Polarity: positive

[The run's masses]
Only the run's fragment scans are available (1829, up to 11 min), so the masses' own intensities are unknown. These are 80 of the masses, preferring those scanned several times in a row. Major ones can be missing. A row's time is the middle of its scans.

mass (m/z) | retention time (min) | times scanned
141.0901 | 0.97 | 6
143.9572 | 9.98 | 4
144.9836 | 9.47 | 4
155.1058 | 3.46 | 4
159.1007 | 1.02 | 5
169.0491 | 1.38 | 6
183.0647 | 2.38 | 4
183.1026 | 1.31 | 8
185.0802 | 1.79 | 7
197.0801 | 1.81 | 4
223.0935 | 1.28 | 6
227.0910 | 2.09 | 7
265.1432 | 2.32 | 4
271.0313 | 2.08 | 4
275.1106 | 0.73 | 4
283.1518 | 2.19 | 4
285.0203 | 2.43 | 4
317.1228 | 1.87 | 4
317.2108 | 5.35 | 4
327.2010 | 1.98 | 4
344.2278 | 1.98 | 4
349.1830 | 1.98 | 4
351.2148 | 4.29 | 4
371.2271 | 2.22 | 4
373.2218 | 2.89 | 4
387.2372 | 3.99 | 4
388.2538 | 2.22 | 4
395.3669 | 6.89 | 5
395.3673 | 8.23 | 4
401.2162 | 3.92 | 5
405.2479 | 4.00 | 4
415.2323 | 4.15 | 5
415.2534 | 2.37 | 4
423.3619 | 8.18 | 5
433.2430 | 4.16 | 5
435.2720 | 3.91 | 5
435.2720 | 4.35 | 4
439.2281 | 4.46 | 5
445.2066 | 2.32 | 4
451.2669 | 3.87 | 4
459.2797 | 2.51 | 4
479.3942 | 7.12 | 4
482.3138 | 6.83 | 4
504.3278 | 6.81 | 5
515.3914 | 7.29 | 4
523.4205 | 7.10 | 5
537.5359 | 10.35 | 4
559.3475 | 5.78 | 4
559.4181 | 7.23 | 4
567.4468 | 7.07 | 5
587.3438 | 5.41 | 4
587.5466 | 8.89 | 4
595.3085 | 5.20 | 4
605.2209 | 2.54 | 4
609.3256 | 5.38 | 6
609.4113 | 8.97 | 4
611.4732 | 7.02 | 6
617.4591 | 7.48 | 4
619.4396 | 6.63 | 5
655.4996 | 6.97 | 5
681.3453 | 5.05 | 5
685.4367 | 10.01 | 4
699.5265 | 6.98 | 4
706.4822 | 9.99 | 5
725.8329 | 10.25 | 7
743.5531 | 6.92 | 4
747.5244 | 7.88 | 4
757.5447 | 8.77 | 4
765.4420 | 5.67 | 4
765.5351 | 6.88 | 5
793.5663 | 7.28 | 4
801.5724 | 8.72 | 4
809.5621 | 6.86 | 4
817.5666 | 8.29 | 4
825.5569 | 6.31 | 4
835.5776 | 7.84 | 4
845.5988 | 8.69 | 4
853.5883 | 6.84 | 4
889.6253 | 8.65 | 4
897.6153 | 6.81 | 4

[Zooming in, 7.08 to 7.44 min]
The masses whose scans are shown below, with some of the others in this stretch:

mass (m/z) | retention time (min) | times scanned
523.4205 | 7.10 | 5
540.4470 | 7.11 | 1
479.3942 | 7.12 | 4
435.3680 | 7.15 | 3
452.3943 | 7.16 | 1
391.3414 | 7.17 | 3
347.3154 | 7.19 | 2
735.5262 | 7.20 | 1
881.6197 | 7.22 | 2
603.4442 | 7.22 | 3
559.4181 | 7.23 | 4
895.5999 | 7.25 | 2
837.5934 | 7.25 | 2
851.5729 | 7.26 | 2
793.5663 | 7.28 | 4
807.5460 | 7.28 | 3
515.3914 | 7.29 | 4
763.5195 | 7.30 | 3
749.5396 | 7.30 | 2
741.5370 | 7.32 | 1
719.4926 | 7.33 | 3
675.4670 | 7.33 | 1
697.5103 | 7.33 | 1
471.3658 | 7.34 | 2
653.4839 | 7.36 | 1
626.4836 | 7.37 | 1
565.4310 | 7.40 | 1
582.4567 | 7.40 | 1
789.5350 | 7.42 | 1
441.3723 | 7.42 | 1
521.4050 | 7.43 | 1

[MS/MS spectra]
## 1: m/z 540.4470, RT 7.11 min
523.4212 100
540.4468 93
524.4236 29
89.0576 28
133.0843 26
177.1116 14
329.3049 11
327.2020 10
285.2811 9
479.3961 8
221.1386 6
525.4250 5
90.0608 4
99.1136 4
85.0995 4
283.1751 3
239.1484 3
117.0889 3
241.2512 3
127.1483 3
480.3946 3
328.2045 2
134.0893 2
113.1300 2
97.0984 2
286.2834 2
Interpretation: Tentative composition C28H62NO8+. A better scan would help confirm this.

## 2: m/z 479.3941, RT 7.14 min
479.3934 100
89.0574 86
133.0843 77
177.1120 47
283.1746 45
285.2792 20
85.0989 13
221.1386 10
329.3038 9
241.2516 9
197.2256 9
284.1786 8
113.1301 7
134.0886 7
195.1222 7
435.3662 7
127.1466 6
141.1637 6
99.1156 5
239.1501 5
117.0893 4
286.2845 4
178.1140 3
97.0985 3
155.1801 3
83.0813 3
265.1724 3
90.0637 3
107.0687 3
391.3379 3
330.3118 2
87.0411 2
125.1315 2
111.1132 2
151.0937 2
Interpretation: Ion C26H55O7+, likely [M+H]+ of C26H54O7; structure open. A better scan would help confirm this.
Chance of each structure for C26H54O7 [M+H]+: 3,6,9,12,15,18-Hexaoxadotriacontan-1-ol, CCCCCCCCCCCCCCOCCOCCOCCOCCOCCOCCO: 0.18; CCCCCCCCCCOCCOCCOCCOCCOCCOCCCCCCO: 0.03; not listed: 0.79
Peaks: 99.1156 C7H15+; 127.1466 C9H19+; 141.1637 C10H21+; 195.1222 C8H19O5+; 197.2256 C14H29+; 241.2516 C16H33O+; 283.1746 C12H27O7+ loss of C14H28; 329.3038 C20H41O3+ loss of C6H14O4; 435.3662 C24H51O6+ loss of C2H4O; 479.3934 C26H55O7+ (precursor)

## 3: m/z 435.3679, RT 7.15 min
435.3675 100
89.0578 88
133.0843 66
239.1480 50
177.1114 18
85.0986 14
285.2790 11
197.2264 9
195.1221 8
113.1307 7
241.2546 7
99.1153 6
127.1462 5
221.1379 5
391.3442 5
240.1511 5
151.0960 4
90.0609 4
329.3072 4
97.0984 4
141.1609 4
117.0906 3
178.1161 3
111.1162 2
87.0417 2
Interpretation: The ion is C24H51O6+. A better scan would help confirm this.

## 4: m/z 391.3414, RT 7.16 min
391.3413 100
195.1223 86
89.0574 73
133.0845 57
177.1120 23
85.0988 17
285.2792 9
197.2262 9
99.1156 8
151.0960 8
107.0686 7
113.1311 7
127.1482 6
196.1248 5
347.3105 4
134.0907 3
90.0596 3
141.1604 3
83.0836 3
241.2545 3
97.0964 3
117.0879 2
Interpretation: Ion C22H47O5+, likely [M+H]+ of C22H46O5; structure open. A better scan would help confirm this.
Chance of each structure for C22H46O5 [M+H]+: 2-[2-[2-(2-tetradecoxyethoxy)ethoxy]ethoxy]ethanol, CCCCCCCCCCCCCCOCCOCCOCCOCCO: 0.27; 2-[2-[2-(2-tetradecan-6-yloxyethoxy)ethoxy]ethoxy]ethanol, CCCCCCCCC(CCCCC)OCCOCCOCCOCCO: 0.05; 1-[2-[2-[2-(2-hexoxyethoxy)ethoxy]ethoxy]ethoxy]octane, CCCCCCCCOCCOCCOCCOCCOCCCCCC: 0.05; 1-[2-[2-[2-(2-heptoxyethoxy)ethoxy]ethoxy]ethoxy]heptane, CCCCCCCOCCOCCOCCOCCOCCCCCCC: 0.04; 2-[2-[2-(2-tetradecan-4-yloxyethoxy)ethoxy]ethoxy]ethanol, CCCCCCCCCCC(CCC)OCCOCCOCCOCCO: 0.03; not listed: 0.56
Peaks: 99.1156 C7H15+; 113.1311 C8H17+; 127.1482 C9H19+; 151.0960 C6H15O4+; 195.1223 C8H19O5+ loss of C14H28; 197.2262 C14H29+ loss of C8H18O5; 391.3413 C22H47O5+ (precursor)

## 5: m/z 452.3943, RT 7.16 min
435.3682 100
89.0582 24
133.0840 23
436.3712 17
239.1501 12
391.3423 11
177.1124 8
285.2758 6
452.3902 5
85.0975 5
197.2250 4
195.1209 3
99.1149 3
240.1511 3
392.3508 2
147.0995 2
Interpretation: Tentative composition C24H54NO6+. A better scan would help confirm this.

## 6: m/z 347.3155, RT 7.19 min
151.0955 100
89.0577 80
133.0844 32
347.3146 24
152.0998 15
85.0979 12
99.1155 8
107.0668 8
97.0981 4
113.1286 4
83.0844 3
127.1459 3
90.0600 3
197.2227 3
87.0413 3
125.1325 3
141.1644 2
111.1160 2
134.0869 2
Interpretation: Ion C20H43O4+, likely [M+H]+ of C20H42O4; structure open. A better scan would help confirm this.
Chance of each structure for C20H42O4 [M+H]+: 2-[2-(2-tetradecoxyethoxy)ethoxy]ethanol, CCCCCCCCCCCCCCOCCOCCOCCO: 0.35; 1-[2-[2-(2-hexoxyethoxy)ethoxy]ethoxy]octane, CCCCCCCCOCCOCCOCCOCCCCCC: 0.03; not listed: 0.62
Peaks: 99.1155 C7H15+; 151.0955 C6H15O4+ loss of C14H28; 347.3146 C20H43O4+ (precursor)

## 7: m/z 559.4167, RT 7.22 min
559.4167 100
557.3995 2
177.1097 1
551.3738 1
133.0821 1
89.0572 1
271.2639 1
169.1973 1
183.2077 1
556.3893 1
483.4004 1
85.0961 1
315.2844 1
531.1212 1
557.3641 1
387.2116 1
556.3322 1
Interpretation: Tentative composition C29H60NaO8+. A better scan would help confirm this.

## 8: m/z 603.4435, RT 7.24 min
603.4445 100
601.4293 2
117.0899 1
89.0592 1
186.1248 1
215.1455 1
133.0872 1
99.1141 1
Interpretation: Tentative composition C31H64NaO9+. Another ion of the same compound would help confirm this.

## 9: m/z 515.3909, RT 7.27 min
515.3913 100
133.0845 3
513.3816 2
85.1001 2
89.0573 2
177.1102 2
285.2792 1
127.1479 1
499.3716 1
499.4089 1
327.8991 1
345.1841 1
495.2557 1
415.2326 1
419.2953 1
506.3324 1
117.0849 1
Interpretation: Tentative composition C27H56NaO7+. A better scan would help confirm this.

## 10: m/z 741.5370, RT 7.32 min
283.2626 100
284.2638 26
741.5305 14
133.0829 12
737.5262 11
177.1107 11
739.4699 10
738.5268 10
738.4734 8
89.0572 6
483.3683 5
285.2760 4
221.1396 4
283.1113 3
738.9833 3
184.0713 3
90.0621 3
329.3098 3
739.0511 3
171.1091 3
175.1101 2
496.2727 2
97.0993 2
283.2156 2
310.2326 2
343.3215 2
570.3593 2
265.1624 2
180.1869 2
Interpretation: Tentatively CCCCCCCCCCCCCCCC(=O)OCCOCCOCCOCCOCCOCCOCCOCCOCCOCCOCCO or a related isomer (C38H76O13, [M+H]+). A better scan would help confirm this.
Peaks: 177.1107 C8H17O4+; 283.2626 C18H35O2+; 741.5305 C38H77O13+ (precursor)

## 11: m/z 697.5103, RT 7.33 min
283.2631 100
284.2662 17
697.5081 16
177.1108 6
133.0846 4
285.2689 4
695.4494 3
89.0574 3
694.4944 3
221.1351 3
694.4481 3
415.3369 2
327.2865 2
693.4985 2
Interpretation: Tentative composition C36H73O12+. Another ion of the same compound would help confirm this.
Peaks: 133.0846 C6H13O3+; 177.1108 C8H17O4+; 283.2631 C18H35O2+; 697.5081 C36H73O12+ (precursor)

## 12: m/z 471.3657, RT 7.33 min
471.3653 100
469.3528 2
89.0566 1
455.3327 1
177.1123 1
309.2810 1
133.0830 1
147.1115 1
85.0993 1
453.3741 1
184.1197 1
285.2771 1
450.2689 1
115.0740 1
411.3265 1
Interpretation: Tentative composition C27H51O6+. A better scan would help confirm this.

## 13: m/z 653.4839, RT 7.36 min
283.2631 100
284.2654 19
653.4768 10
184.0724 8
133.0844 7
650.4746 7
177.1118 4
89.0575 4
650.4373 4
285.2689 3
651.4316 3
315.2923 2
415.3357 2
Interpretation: Tentative composition C34H69O11+. A better scan would help confirm this.
Chance of each structure for C34H68O11 [M+H]+: CCCCCCCCCCCCCCCC(=O)OCCOCCOCCOCCOCCOCCOCCOCCOCCO: 0.10; not listed: 0.90
Peaks: 133.0844 C6H13O3+; 177.1118 C8H17O4+; 283.2631 C18H35O2+; 653.4768 C34H69O11+ (precursor)

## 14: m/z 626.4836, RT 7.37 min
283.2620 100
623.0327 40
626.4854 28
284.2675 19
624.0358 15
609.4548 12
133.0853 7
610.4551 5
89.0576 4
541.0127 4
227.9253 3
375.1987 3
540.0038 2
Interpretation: Tentative composition C32H68NO10+. Another ion of the same compound would help confirm this.
Peaks: 133.0853 C6H13O3+; 283.2620 C18H35O2+; 609.4548 C32H65O10+ loss of NH3; 626.4854 C32H68NO10+ (precursor)

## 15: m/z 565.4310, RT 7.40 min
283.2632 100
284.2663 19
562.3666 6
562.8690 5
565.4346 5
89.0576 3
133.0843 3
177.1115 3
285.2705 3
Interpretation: Tentatively CCCCCCCCCCCCCCCC(=O)OCCOCCOCCOCCOCCOCCOCCO or a related isomer (C30H60O9, [M+H]+).
Peaks: 283.2632 C18H35O2+; 565.4346 C30H61O9+ (precursor)

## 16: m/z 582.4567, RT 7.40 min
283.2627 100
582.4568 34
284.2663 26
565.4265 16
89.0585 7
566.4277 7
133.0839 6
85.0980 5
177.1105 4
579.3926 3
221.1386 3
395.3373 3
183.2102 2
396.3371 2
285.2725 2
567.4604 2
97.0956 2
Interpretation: Appears at about the same time as scan 15, and the two masses fit one molecule, C30H60O9, as [M+H]+ there and [M+NH4]+ here. So this ion is probably C30H64NO9+.
Peaks: 89.0585 C4H9O2+; 177.1105 C8H17O4+; 283.2627 C18H35O2+; 565.4265 C30H61O9+ loss of NH3; 582.4568 C30H64NO9+ (precursor)

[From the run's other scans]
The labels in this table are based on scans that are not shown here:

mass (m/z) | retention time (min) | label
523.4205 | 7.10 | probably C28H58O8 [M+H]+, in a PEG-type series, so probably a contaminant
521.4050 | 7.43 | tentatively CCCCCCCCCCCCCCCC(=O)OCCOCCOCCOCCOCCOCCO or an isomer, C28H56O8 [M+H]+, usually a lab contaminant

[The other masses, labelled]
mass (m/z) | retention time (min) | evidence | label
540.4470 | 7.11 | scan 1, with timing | probably [M+NH4]+ of the molecule that gives 523.4205 (C28H58O8), in a PEG-type series, so probably a contaminant
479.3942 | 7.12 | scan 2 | probably C26H54O7 [M+H]+, in a PEG-type series, so probably a contaminant
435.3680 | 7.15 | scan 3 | probably C24H51O6+, in a PEG-type series, so probably a contaminant
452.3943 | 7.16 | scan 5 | tentatively C24H54NO6+
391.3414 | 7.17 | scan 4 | probably C22H46O5 [M+H]+, in a PEG-type series, so probably a contaminant
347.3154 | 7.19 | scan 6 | probably C20H42O4 [M+H]+, in a PEG-type series, so probably a contaminant
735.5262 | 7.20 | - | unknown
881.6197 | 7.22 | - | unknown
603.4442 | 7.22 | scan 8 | tentatively C31H64NaO9+
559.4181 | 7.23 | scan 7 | tentatively C29H60NaO8+
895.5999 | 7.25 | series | probably a PEG-type polymer or detergent, in a series 44.026 Da apart in neutral mass
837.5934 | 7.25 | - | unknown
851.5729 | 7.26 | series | probably a PEG-type polymer or detergent, in a series 44.026 Da apart in neutral mass
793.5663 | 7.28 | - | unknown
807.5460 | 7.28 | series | probably a PEG-type polymer or detergent, in a series 44.026 Da apart in neutral mass
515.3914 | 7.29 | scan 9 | tentatively C27H56NaO7+
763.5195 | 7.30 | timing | probably [M+Na]+ of the molecule that gives 741.5370 (C38H76O13), usually a lab contaminant
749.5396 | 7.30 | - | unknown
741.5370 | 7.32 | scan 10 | tentatively CCCCCCCCCCCCCCCC(=O)OCCOCCOCCOCCOCCOCCOCCOCCOCCOCCOCCO or an isomer, C38H76O13 [M+H]+, usually a lab contaminant
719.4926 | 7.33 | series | probably a PEG-type polymer or detergent, in a series 44.026 Da apart in neutral mass
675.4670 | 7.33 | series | probably a PEG-type polymer or detergent, in a series 44.026 Da apart in neutral mass
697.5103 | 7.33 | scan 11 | tentatively C36H73O12+
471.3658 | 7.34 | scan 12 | tentatively C27H51O6+
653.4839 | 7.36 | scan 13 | tentatively C34H69O11+
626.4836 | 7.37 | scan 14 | tentatively C32H68NO10+
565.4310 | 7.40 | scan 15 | tentatively CCCCCCCCCCCCCCCC(=O)OCCOCCOCCOCCOCCOCCOCCO or an isomer, C30H60O9 [M+H]+, usually a lab contaminant
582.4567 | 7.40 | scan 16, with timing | probably [M+NH4]+ of the molecule that gives 565.4310 (tentatively CCCCCCCCCCCCCCCC(=O)OCCOCCOCCOCCOCCOCCOCCO or an isomer), usually a lab contaminant
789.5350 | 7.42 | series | probably a PEG-type polymer or detergent, in a series 44.026 Da apart in neutral mass
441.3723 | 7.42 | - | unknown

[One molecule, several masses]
- At 7.10 min, 2 masses probably come from one molecule, C28H58O8, in a PEG-type series, so probably a contaminant: 523.4205 [M+H]+ and 540.4470 [M+NH4]+.
- At 7.32 min, 2 masses probably come from one molecule, tentatively CCCCCCCCCCCCCCCC(=O)OCCOCCOCCOCCOCCOCCOCCOCCOCCOCCOCCO or an isomer (C38H76O13), usually a lab contaminant: 741.5370 [M+H]+ and 763.5195 [M+Na]+.
- At 7.40 min, 2 masses probably come from one molecule, tentatively CCCCCCCCCCCCCCCC(=O)OCCOCCOCCOCCOCCOCCOCCO or an isomer (C30H60O9), usually a lab contaminant: 565.4310 [M+H]+ and 582.4567 [M+NH4]+.